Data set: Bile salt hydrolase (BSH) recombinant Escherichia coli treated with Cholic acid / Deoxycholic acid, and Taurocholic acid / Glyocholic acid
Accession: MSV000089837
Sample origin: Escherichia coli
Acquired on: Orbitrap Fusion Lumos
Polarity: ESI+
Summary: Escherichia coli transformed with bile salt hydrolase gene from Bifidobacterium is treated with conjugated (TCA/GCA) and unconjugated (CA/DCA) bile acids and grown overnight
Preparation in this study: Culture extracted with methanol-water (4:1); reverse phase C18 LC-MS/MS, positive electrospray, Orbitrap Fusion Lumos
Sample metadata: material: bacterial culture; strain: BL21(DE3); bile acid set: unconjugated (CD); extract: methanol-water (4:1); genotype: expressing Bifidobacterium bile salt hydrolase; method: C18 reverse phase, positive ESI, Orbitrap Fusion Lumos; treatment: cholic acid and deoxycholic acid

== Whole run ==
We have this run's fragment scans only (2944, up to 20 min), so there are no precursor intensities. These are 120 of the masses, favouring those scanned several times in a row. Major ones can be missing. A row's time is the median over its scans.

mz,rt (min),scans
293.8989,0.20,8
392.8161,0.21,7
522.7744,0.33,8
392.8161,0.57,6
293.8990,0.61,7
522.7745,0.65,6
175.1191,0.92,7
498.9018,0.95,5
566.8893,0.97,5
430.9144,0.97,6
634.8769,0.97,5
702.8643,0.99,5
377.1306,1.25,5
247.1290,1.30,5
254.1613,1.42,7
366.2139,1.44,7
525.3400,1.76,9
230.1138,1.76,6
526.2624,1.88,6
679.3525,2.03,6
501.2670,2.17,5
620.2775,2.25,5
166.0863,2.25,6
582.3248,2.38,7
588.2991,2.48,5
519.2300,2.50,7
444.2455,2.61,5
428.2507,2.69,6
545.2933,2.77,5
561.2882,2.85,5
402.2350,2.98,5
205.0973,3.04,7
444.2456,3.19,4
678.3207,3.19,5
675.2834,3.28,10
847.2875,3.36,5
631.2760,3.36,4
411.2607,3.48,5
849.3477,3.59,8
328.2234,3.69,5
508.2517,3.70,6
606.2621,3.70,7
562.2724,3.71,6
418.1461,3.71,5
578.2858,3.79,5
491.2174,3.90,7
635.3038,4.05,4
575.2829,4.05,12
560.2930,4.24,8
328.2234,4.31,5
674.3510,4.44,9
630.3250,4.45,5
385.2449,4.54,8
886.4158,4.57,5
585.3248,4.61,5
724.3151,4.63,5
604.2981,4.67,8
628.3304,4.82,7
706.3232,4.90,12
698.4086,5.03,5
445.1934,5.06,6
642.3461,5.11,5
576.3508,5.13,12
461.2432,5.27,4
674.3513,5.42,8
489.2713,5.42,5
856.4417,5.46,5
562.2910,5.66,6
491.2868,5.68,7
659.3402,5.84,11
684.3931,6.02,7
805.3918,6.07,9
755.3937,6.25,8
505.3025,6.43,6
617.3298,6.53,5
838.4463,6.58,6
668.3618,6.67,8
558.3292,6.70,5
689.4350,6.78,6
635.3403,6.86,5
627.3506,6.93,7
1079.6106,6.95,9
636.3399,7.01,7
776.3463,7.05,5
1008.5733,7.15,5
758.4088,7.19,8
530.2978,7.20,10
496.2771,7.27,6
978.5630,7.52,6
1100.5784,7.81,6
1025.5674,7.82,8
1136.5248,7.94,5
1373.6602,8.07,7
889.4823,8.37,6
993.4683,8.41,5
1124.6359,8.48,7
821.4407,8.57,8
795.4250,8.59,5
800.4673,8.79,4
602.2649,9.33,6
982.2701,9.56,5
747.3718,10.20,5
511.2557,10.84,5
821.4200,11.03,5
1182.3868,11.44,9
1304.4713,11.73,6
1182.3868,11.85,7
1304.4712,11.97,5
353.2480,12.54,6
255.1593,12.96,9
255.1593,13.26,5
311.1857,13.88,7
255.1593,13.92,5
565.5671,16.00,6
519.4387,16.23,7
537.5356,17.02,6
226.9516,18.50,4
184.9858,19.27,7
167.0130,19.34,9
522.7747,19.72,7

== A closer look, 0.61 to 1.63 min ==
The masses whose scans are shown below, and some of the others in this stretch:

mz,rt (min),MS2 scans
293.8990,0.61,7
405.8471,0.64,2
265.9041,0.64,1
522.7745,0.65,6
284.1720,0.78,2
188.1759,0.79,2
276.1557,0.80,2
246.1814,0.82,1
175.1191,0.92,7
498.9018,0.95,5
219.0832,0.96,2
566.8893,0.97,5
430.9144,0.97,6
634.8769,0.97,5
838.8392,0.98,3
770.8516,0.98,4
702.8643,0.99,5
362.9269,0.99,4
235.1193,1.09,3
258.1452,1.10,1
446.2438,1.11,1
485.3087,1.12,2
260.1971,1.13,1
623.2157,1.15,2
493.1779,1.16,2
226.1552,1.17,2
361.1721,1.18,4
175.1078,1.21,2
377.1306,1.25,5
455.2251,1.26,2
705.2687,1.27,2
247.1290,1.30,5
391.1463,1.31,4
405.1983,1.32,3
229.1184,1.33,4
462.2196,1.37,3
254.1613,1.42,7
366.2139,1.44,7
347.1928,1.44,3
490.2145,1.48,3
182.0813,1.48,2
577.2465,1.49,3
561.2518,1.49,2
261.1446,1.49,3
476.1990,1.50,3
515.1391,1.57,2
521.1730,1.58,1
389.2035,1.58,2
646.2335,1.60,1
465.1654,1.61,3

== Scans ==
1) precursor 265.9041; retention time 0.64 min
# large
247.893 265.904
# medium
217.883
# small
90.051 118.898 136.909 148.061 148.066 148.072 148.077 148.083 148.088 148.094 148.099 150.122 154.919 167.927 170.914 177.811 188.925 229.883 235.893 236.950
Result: Reads as inorganic or metal-containing ion. (p = 0.80)

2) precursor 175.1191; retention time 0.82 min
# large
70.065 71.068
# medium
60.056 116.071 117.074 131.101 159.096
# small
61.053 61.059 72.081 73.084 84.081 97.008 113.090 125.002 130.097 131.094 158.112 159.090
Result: The ion is C6H15N4O2+. Some main peaks are unassigned, so the spectrum may be mixed.

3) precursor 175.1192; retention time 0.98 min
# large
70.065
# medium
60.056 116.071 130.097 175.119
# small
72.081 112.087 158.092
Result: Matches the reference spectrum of Arginine. Formula C6H14N4O2, ion [M+H]+, structure N=C(N)NCCCC(N)C(=O)O. Class: Organic acids and derivatives / Carboxylic acids and derivatives.
Peak formulas, by exact mass: 70.065 = C4H8N+; 72.081 = C4H10N+; 112.087 = C5H10N3+ (loss of CH5NO2); 116.071 = C5H10NO2+ (*CCCC(N)C(=O)O); 130.097 = C5H12N3O+ (loss of CH3NO); 158.092 = C6H12N3O2+ (loss of NH3); 175.119 = precursor

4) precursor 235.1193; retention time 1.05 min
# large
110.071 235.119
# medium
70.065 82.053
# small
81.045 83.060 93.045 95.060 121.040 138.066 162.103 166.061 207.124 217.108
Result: [M+H]+, C11H14N4O2, O=C1NC(Cc2cnc[nH]2)C(=O)N2CCCC12, Cyclo(his-pro) [level 2]. (Carboxylic acids and derivatives).
Peak formulas, by exact mass: 70.065 = C4H8N+; 81.045 = C4H5N2+; 83.060 = C4H7N2+; 93.045 = C5H5N2+; 95.060 = C5H7N2+; 110.071 = C5H8N3+; 121.040 = C6H5N2O+; 138.066 = C6H8N3O+ (loss of C5H7NO); 162.103 = C9H12N3+ (loss of C2H3NO2); 166.061 = C7H8N3O2+ (loss of C4H7N); 207.124 = C10H15N4O+ (loss of CO); 217.108 = C11H13N4O+ (loss of H2O); 235.119 = precursor

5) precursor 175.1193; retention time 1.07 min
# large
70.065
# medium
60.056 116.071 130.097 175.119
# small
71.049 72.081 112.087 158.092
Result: Putatively Arginine (C6H14N4O2, [M+H]+): N=C(N)NCCCC(N)C(=O)O. Class: Organic acids and derivatives / Carboxylic acids and derivatives.
Peak formulas, by exact mass: 70.065 = C4H8N+; 71.049 = C4H7O+; 72.081 = C4H10N+; 112.087 = C5H10N3+ (loss of CH5NO2); 116.071 = C5H10NO2+ (*CCCC(N)C(=O)O); 130.097 = C5H12N3O+ (loss of CH3NO); 158.092 = C6H12N3O2+ (loss of NH3); 175.119 = precursor

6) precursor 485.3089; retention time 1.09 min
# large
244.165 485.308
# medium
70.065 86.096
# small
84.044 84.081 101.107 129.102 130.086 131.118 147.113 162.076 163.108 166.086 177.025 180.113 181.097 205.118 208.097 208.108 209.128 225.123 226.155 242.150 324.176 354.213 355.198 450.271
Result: Ion C22H41N6O6+, likely [M+H]+ of C22H40N6O6; structure open. (p = 1.00). Likely class: Polypeptides.
Candidates for C22H40N6O6 [M+H]+, with the chance of each: CCC(C)C(N)C(=O)NC(CCC(N)=O)C(=O)N1CCCC1C(=O)NC(CCCCN)C(=O)O (in silico) 0.11; CC(C)CC(N)C(=O)NC(CCC(N)=O)C(=O)N1CCCC1C(=O)NC(CCCCN)C(=O)O (in silico) 0.04; other 0.85
Peak formulas, by exact mass: 70.065 = C4H8N+; 84.081 = C5H10N+; 86.096 = C5H12N+; 129.102 = C6H13N2O+; 130.086 = C6H12NO2+; 131.118 = C6H15N2O+; 147.113 = C6H15N2O2+; 163.108 = C6H15N2O3+; 166.086 = C9H12NO2+; 225.123 = C11H17N2O3+; 226.155 = C11H20N3O2+; 242.150 = C11H20N3O3+; 244.165 = C11H22N3O3+; 355.198 = C16H27N4O5+; 485.308 = precursor

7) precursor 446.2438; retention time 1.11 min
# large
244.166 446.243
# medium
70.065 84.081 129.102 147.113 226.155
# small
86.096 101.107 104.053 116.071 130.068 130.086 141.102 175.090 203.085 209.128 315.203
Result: Ion C19H36N5O5S+, likely [M+H]+ of C19H35N5O5S; structure open. (p = 0.99). Likely class: Polypeptides.
Candidates for C19H35N5O5S [M+H]+, with the chance of each: CSCCC(N)C(=O)NC(C)C(=O)N1CCCC1C(=O)NC(CCCCN)C(=O)O (in silico) 0.23; other 0.77
Peak formulas, by exact mass: 70.065 = C4H8N+; 84.081 = C5H10N+; 104.053 = C4H10NS+; 129.102 = C6H13N2O+; 130.068 = C6H12NS+; 130.086 = C6H12NO2+; 147.113 = C6H15N2O2+; 175.090 = C7H15N2OS+; 226.155 = C11H20N3O2+; 244.166 = C11H22N3O3+; 315.203 = C14H27N4O4+; 446.243 = precursor

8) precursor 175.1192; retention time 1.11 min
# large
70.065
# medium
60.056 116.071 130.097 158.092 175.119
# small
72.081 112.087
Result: Level 2: Arginine | C6H14N4O2 | [M+H]+ | C(CCNC(=N)N)C(N)C(=O)O. Compound class: Carboxylic acids and derivatives.
Peak formulas, by exact mass: 70.065 = C4H8N+; 72.081 = C4H10N+; 112.087 = C5H10N3+ (loss of CH5NO2); 116.071 = C5H10NO2+ (*CCCC(N)C(=O)O); 130.097 = C5H12N3O+ (loss of CH3NO); 158.092 = C6H12N3O2+ (loss of NH3); 175.119 = precursor

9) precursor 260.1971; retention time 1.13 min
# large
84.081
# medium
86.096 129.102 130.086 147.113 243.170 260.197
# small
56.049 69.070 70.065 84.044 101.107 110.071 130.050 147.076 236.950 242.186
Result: [M+H]+ of C12H25N3O3; a weak lead is H-Lys-Leu-OH, CC(C)CC(NC(=O)C(N)CCCCN)C(=O)O or something close to it. (p = 0.57). Likely class: Carboxylic acids and derivatives.
Peak formulas, by exact mass: 56.049 = C3H6N+; 84.044 = C4H6NO+; 84.081 = C5H10N+; 86.096 = C5H12N+; 129.102 = C6H13N2O+; 130.050 = C5H8NO3+; 130.086 = C6H12NO2+; 147.076 = C5H11N2O3+; 147.113 = C6H15N2O2+; 243.170 = C12H23N2O3+ (loss of NH3); 260.197 = precursor

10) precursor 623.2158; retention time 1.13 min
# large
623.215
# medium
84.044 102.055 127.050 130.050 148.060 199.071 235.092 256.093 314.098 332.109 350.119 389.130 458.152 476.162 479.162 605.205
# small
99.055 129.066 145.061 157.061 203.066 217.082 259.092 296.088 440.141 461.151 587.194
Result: Ion C22H35N6O15+, likely [M+H]+ of C22H34N6O15; structure open. (p = 0.98). Likely class: Polypeptides.
Candidates for C22H34N6O15 [M+H]+, with the chance of each: NCC(=O)NC(CO)C(=O)NC(CCC(=O)O)C(=O)NC(CC(=O)O)C(=O)NC(CO)C(=O)NC(CCC(=O)O)C(=O)O (in silico) 0.20; other 0.80
Peak formulas, by exact mass: 84.044 = C4H6NO+; 99.055 = C4H7N2O+; 102.055 = C4H8NO2+; 127.050 = C5H7N2O2+; 129.066 = C5H9N2O2+; 130.050 = C5H8NO3+; 145.061 = C5H9N2O3+; 157.061 = C6H9N2O3+; 199.071 = C8H11N2O4+; 203.066 = C7H11N2O5+; 217.082 = C8H13N2O5+; 235.092 = C8H15N2O6+; 256.093 = C10H14N3O5+; 259.092 = C10H15N2O6+; 296.088 = C12H14N3O6+; 314.098 = C12H16N3O7+; 332.109 = C12H18N3O8+; 350.119 = C12H20N3O9+; 389.130 = C14H21N4O9+; 440.141 = C17H22N5O9+; 458.152 = C17H24N5O10+; 476.162 = C17H26N5O11+; 479.162 = C17H27N4O12+; 587.194 = C22H31N6O13+ (loss of 2 H2O); 605.205 = C22H33N6O14+ (loss of H2O); 623.215 = precursor

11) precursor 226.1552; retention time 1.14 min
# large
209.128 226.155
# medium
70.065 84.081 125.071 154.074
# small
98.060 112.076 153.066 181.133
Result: The ion is C11H20N3O2+. (p = 0.99). Likely class: Carboxylic acids and derivatives.
Peak formulas, by exact mass: 70.065 = C4H8N+; 84.081 = C5H10N+; 125.071 = C6H9N2O+; 154.074 = C7H10N2O2+•; 181.133 = C10H17N2O+ (loss of CH3NO); 209.128 = C11H17N2O2+ (loss of NH3); 226.155 = precursor

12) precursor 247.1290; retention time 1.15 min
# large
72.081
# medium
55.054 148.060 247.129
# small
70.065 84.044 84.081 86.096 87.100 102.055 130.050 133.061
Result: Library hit: Val-Glu; C10H18N2O5; [M+H]+; O=C(NC(CCC(=O)O)C(=O)O)C(N)C(C)C. Stereochemistry is not determined. Class: Organic acids and derivatives / Carboxylic acids and derivatives.
Peak formulas, by exact mass: 55.054 = C4H7+; 72.081 = C4H10N+ valine immonium; 84.044 = C4H6NO+; 102.055 = C4H8NO2+; 130.050 = C5H8NO3+; 247.129 = precursor

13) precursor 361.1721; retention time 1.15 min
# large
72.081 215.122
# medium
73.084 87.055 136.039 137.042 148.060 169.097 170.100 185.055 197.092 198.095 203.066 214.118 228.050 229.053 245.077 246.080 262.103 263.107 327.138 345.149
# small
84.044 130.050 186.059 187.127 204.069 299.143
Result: Ion C14H25N4O7+, likely [M+H]+ of C14H24N4O7; structure open. (p = 1.00). Likely class: Polypeptides.
Candidates for C14H24N4O7 [M+H]+, with the chance of each: Val-Asn-Glu, CC(C)C(N)C(=O)NC(CC(N)=O)C(=O)NC(CCC(=O)O)C(=O)O 0.49; other 0.51
Peak formulas, by exact mass: 72.081 = C4H10N+; 84.044 = C4H6NO+; 87.055 = C3H7N2O+; 130.050 = C5H8NO3+; 136.039 = C7H6NO2+; 169.097 = C8H13N2O2+; 185.055 = C7H9N2O4+; 197.092 = C9H13N2O3+; 203.066 = C7H11N2O5+; 214.118 = C9H16N3O3+; 228.050 = C9H10NO6+; 245.077 = C9H13N2O6+; 262.103 = C9H16N3O6+ (loss of C5H9NO)

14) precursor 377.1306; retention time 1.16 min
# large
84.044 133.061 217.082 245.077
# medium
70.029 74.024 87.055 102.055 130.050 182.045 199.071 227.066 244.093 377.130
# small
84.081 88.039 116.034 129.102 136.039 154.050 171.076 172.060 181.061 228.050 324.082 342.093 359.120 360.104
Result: Ion C13H21N4O9+, likely [M+H]+ of C13H20N4O9; structure open. (p = 0.98).
Candidates for C13H20N4O9 [M+H]+, with the chance of each: Asp-Glu-Asn, NC(=O)CC(NC(=O)C(CCC(=O)O)NC(=O)C(N)CC(=O)O)C(=O)O 0.46; Glu-Asp-Asn, NC(=O)CC(NC(=O)C(CC(=O)O)NC(=O)C(N)CCC(=O)O)C(=O)O 0.03; other 0.51
Peak formulas, by exact mass: 70.029 = C3H4NO+; 74.024 = C2H4NO2+; 84.044 = C4H6NO+; 84.081 = C5H10N+; 87.055 = C3H7N2O+; 88.039 = C3H6NO2+; 102.055 = C4H8NO2+; 129.102 = C6H13N2O+; 130.050 = C5H8NO3+; 133.061 = C4H9N2O3+; 154.050 = C7H8NO3+; 171.076 = C7H11N2O3+; 172.060 = C7H10NO4+; 181.061 = C8H9N2O3+; 182.045 = C8H8NO4+; 199.071 = C8H11N2O4+; 217.082 = C8H13N2O5+; 227.066 = C9H11N2O5+; 228.050 = C9H10NO6+; 244.093 = C9H14N3O5+; 245.077 = C9H13N2O6+; 324.082 = C13H14N3O7+ (loss of 2 H2O + NH3); 359.120 = C13H19N4O8+ (loss of H2O); 360.104 = C13H18N3O9+ (loss of NH3); 377.130 = precursor

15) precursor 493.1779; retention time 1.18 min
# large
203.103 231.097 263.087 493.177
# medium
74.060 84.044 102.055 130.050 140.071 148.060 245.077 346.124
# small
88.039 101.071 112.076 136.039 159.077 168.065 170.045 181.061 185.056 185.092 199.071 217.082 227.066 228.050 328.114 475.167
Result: Ion C18H29N4O12+, likely [M+H]+ of C18H28N4O12; structure open. (p = 1.00). Likely class: Polypeptides.
Candidates for C18H28N4O12 [M+H]+, with the chance of each: CC(O)C(N)C(=O)NC(CCC(=O)O)C(=O)NC(CC(=O)O)C(=O)NC(CCC(=O)O)C(=O)O (in silico) 0.18; other 0.82
Peak formulas, by exact mass: 74.060 = C3H8NO+; 84.044 = C4H6NO+; 88.039 = C3H6NO2+; 101.071 = C4H9N2O+; 102.055 = C4H8NO2+; 112.076 = C6H10NO+; 130.050 = C5H8NO3+; 136.039 = C7H6NO2+; 140.071 = C7H10NO2+; 168.065 = C8H10NO3+; 181.061 = C8H9N2O3+; 185.056 = C7H9N2O4+; 185.092 = C8H13N2O3+; 203.103 = C8H15N2O4+; 217.082 = C8H13N2O5+; 227.066 = C9H11N2O5+; 228.050 = C9H10NO6+; 231.097 = C9H15N2O5+; 245.077 = C9H13N2O6+; 263.087 = C9H15N2O7+; 346.124 = C13H20N3O8+; 475.167 = C18H27N4O11+ (loss of H2O); 493.177 = precursor

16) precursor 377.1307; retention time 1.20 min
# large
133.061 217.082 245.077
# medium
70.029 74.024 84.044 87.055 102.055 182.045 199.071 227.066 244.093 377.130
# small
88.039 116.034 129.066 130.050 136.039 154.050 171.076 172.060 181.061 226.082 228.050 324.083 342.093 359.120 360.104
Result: Ion C13H21N4O9+, likely [M+H]+ of C13H20N4O9; structure open. (p = 0.97).
Candidates for C13H20N4O9 [M+H]+, with the chance of each: Asp-Glu-Asn, NC(=O)CC(NC(=O)C(CCC(=O)O)NC(=O)C(N)CC(=O)O)C(=O)O 0.46; Glu-Asp-Asn, NC(=O)CC(NC(=O)C(CC(=O)O)NC(=O)C(N)CCC(=O)O)C(=O)O 0.03; other 0.51
Peak formulas, by exact mass: 70.029 = C3H4NO+; 74.024 = C2H4NO2+; 84.044 = C4H6NO+; 87.055 = C3H7N2O+; 88.039 = C3H6NO2+; 102.055 = C4H8NO2+; 116.034 = C4H6NO3+; 129.066 = C5H9N2O2+; 130.050 = C5H8NO3+; 133.061 = C4H9N2O3+; 154.050 = C7H8NO3+; 171.076 = C7H11N2O3+; 172.060 = C7H10NO4+; 181.061 = C8H9N2O3+; 182.045 = C8H8NO4+; 199.071 = C8H11N2O4+; 217.082 = C8H13N2O5+; 226.082 = C9H12N3O4+; 227.066 = C9H11N2O5+; 228.050 = C9H10NO6+; 244.093 = C9H14N3O5+; 245.077 = C9H13N2O6+; 324.083 = C13H14N3O7+ (loss of 2 H2O + NH3); 342.093 = C13H16N3O8+ (loss of H2O + NH3); 359.120 = C13H19N4O8+ (loss of H2O); 360.104 = C13H18N3O9+ (loss of NH3); 377.130 = precursor

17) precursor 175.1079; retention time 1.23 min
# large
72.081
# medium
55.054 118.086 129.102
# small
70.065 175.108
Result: Neutral formula C7H14N2O3 ([M+H]+); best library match Gly-Val, SMILES CC(C)C(N=C(O)CN)C(=O)O. Regioisomers cannot be ruled out by MS2. Belongs to Organic acids and derivatives / Carboxylic acids and derivatives.
Peak formulas, by exact mass: 55.054 = C4H7+; 72.081 = C4H10N+ valine immonium; 118.086 = C5H12NO2+ (loss of C2H3NO); 129.102 = C6H13N2O+ (loss of CH2O2); 175.108 = precursor

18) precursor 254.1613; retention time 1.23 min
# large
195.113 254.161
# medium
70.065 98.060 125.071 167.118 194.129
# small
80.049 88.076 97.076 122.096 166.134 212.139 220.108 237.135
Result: The ion is C11H20N5O2+. (p = 1.00). Likely class: Carboxylic acids and derivatives.
Peak formulas, by exact mass: 70.065 = C4H8N+; 97.076 = C5H9N2+; 98.060 = C5H8NO+; 122.096 = C8H12N+; 125.071 = C6H9N2O+; 166.134 = C9H16N3+ (loss of C2H4N2O2); 167.118 = C9H15N2O+ (loss of C2H5N3O); 194.129 = C10H16N3O+ (loss of CH4N2O); 195.113 = C10H15N2O2+ (loss of CH5N3); 237.135 = C11H17N4O2+ (loss of NH3); 254.161 = precursor

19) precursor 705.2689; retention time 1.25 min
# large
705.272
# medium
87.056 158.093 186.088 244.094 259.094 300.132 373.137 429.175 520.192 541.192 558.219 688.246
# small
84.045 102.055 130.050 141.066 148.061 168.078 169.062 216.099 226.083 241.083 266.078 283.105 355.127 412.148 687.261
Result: Ion C26H41N8O15+, likely [M+H]+ of C26H40N8O15; structure open. (p = 0.98). Likely class: Polypeptides.
Candidates for C26H40N8O15 [M+H]+, with the chance of each: CC(NC(=O)C(N)CC(N)=O)C(=O)NC(CC(N)=O)C(=O)NC(CCC(=O)O)C(=O)NC(CCC(=O)O)C(=O)NC(CCC(=O)O)C(=O)O (in silico) 0.21; other 0.79
Peak formulas, by exact mass: 84.045 = C4H6NO+; 87.056 = C3H7N2O+; 102.055 = C4H8NO2+; 130.050 = C5H8NO3+; 141.066 = C6H9N2O2+; 158.093 = C6H12N3O2+; 168.078 = C9H12O3+•; 216.099 = C9H10N7+; 226.083 = C10H8N7+; 241.083 = C11H9N6O+; 244.094 = C10H10N7O+; 259.094 = C11H11N6O2+; 266.078 = C12H8N7O+; 283.105 = C12H11N8O+; 355.127 = C15H15N8O3+; 373.137 = C15H17N8O4+; 412.148 = C18H24N2O9+•; 429.175 = C20H29O10+; 705.272 = precursor

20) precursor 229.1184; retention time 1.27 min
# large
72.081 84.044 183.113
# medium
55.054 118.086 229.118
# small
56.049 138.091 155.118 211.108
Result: The ion is C10H17N2O4+. (p = 1.00). Likely class: Carboxylic acids and derivatives.
Peak formulas, by exact mass: 55.054 = C4H7+; 56.049 = C3H6N+; 72.081 = C4H10N+; 84.044 = C4H6NO+; 118.086 = C5H12NO2+; 138.091 = C8H12NO+ (loss of C2H5NO3); 155.118 = C8H15N2O+ (loss of C2H2O3); 183.113 = C9H15N2O2+ (loss of CH2O2); 229.118 = precursor

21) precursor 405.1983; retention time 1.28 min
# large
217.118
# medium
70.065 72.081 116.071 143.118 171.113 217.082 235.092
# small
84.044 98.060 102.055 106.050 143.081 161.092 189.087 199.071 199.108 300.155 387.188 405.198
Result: Ion C16H29N4O8+, likely [M+H]+ of C16H28N4O8; structure open. (p = 1.00). Likely class: Polypeptides.
Peak formulas, by exact mass: 70.065 = C4H8N+; 72.081 = C4H10N+; 84.044 = C4H6NO+; 106.050 = C3H8NO3+; 116.071 = C5H10NO2+; 143.118 = C7H15N2O+; 161.092 = C6H13N2O3+; 171.113 = C8H15N2O2+; 199.108 = C9H15N2O3+; 217.082 = C8H13N2O5+; 217.118 = C9H17N2O4+; 235.092 = C8H15N2O6+; 300.155 = C13H22N3O5+; 387.188 = C16H27N4O7+ (loss of H2O); 405.198 = precursor

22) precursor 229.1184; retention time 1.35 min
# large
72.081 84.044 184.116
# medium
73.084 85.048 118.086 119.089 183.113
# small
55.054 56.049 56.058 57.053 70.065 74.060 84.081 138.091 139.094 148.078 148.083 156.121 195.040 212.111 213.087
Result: The ion is C10H17N2O4+. Some main peaks are unassigned, so the spectrum may be mixed.

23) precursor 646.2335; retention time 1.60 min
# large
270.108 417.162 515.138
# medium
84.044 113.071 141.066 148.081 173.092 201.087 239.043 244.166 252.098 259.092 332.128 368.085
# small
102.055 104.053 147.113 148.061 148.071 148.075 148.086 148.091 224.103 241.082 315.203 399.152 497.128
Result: Fragments with one fitting formula: 173.092 C7H13N2O3+, 147.113 C6H15N2O2+, 141.066 C6H9N2O2+, 113.071 C5H9N2O+, 102.055 C4H8NO2+, 84.044 C4H6NO+.

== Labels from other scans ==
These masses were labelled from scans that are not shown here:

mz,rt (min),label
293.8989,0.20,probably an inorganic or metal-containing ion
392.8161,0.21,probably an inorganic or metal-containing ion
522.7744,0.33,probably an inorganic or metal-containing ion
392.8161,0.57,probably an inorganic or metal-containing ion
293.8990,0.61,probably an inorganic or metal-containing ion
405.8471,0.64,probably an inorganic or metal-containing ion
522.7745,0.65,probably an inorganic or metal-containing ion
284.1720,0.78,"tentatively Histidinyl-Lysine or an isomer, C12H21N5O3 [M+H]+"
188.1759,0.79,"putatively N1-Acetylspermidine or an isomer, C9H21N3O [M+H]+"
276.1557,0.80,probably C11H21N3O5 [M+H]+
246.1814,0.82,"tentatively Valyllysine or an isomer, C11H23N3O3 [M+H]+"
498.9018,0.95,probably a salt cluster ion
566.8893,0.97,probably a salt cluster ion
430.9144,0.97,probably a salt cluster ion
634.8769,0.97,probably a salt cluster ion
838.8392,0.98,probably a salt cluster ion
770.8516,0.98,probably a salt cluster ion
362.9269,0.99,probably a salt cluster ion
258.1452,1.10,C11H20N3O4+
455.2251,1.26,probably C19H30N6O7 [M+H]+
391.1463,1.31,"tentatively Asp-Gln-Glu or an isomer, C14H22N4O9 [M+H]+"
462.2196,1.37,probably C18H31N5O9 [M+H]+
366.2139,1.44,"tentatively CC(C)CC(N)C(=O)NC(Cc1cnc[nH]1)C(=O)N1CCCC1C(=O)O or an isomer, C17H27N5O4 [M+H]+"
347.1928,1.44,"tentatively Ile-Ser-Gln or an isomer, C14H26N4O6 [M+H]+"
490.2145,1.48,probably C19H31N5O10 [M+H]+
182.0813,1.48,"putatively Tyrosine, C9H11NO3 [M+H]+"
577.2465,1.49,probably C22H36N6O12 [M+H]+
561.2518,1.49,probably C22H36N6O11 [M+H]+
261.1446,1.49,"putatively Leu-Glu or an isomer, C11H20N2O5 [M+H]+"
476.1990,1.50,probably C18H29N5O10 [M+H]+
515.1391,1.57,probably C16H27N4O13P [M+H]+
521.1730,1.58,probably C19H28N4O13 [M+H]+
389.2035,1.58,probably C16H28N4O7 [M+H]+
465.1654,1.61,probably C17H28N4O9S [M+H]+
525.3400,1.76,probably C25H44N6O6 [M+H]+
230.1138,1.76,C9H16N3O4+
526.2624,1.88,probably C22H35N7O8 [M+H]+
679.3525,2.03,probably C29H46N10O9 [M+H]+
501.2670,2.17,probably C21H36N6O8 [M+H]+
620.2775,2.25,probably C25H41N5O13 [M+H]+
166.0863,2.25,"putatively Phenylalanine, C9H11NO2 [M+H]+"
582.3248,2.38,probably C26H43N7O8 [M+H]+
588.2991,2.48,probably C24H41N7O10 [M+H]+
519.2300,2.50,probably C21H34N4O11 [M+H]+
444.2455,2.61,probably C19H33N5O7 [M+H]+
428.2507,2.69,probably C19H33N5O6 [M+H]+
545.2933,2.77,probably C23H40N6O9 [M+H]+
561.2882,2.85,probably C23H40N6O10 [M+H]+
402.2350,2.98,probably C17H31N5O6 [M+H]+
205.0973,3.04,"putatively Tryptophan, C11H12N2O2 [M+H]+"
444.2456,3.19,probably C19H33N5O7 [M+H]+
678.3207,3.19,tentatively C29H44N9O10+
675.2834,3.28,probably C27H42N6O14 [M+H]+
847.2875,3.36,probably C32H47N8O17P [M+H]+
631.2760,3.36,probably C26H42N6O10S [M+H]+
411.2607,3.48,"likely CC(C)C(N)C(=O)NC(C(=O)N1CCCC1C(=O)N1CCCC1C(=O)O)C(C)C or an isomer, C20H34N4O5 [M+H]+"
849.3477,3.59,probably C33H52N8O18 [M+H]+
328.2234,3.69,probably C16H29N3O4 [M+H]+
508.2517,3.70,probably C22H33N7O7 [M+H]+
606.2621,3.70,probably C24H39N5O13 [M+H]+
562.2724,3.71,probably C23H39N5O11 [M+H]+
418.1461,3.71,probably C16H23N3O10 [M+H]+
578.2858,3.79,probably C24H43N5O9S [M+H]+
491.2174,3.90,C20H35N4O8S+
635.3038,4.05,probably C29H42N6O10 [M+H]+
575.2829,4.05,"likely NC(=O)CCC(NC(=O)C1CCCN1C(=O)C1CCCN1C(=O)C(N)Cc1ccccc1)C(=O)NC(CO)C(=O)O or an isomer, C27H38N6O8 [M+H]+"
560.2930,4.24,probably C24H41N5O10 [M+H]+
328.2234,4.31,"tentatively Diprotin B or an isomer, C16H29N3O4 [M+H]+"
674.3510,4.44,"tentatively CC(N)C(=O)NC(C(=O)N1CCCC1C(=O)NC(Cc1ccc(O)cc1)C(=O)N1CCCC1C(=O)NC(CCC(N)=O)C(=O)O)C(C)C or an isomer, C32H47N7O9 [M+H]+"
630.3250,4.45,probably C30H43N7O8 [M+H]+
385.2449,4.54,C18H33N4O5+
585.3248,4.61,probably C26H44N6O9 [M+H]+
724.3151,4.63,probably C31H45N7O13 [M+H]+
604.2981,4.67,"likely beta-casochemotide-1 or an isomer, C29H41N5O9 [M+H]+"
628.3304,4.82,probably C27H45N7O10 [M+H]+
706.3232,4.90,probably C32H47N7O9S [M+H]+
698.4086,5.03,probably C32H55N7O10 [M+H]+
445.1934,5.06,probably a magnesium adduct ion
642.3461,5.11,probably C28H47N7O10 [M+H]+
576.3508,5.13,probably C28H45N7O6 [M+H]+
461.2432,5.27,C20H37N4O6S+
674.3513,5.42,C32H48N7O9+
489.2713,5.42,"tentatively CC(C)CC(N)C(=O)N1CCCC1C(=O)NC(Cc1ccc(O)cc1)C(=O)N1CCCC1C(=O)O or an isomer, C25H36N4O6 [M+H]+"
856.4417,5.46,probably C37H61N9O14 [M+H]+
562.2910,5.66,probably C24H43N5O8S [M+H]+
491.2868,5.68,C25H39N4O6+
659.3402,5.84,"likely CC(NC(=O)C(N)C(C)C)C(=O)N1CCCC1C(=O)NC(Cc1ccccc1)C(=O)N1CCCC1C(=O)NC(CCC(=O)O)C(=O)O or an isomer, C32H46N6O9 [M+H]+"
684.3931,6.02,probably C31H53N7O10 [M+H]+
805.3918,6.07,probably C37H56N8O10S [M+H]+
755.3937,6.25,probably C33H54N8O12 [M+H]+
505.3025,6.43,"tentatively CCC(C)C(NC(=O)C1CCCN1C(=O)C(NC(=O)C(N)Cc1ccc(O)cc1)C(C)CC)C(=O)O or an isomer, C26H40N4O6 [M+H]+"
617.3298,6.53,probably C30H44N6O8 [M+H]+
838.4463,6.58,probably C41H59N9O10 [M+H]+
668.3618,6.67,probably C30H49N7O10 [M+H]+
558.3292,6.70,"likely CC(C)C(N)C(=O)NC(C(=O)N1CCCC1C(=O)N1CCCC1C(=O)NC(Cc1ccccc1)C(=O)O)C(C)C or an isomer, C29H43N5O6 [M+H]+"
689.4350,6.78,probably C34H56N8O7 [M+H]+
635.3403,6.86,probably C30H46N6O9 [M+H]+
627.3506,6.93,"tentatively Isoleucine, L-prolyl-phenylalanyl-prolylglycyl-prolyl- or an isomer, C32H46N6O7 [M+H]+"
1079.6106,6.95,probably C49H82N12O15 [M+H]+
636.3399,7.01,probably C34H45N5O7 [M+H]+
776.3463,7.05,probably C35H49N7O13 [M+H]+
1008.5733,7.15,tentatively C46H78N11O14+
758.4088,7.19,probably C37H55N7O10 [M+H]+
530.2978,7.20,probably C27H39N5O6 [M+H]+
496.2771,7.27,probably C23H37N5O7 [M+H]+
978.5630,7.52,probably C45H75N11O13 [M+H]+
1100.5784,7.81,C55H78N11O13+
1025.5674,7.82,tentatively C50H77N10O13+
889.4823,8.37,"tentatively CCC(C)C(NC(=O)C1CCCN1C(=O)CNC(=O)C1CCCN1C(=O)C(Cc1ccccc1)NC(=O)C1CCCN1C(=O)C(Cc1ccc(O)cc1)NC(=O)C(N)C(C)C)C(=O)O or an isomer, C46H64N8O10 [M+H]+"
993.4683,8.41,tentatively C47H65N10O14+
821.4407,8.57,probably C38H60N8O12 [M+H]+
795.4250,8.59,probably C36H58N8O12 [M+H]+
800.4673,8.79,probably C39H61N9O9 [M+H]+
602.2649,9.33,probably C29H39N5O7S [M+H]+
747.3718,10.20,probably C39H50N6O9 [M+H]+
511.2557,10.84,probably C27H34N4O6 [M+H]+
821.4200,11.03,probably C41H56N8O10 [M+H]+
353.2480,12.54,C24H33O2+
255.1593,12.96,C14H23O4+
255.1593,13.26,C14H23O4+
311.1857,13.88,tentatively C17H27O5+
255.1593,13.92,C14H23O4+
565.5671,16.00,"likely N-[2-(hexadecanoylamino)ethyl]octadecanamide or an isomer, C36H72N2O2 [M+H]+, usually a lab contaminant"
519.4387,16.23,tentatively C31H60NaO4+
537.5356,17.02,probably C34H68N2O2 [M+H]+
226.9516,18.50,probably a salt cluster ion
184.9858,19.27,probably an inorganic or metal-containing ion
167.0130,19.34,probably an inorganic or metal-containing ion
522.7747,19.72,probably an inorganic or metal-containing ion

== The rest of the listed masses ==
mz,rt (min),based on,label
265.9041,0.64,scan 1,probably an inorganic or metal-containing ion
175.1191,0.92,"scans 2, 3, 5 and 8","putatively Arginine, C6H14N4O2 [M+H]+"
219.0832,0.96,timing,probably [M+2Na-H]+ of the molecule that gives 175.1191 (putatively Arginine)
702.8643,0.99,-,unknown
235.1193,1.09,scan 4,"putatively Cyclo(his-pro), C11H14N4O2 [M+H]+"
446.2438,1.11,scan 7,probably C19H35N5O5S [M+H]+
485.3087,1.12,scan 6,probably C22H40N6O6 [M+H]+
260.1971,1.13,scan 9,"tentatively H-Lys-Leu-OH or an isomer, C12H25N3O3 [M+H]+"
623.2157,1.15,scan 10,probably C22H34N6O15 [M+H]+
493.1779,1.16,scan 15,probably C18H28N4O12 [M+H]+
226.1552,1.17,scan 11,C11H20N3O2+
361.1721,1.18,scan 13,probably C14H24N4O7 [M+H]+
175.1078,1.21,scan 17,"putatively Gly-Val, C7H14N2O3 [M+H]+"
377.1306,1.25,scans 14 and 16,probably C13H20N4O9 [M+H]+
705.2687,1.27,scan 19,probably C26H40N8O15 [M+H]+
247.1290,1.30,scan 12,"putatively Val-Glu, C10H18N2O5 [M+H]+"
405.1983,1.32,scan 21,probably C16H28N4O8 [M+H]+
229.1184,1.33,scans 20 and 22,C10H17N2O4+
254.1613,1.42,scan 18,C11H20N5O2+
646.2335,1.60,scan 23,unknown
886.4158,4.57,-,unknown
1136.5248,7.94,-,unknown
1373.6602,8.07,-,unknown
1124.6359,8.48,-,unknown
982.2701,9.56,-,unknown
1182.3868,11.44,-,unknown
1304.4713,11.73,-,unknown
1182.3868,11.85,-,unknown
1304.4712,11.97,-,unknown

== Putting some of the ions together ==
- At 0.92 min, 2 masses probably come from one molecule, putatively Arginine (C6H14N4O2): 175.1191 [M+H]+ and 219.0832 [M+2Na-H]+.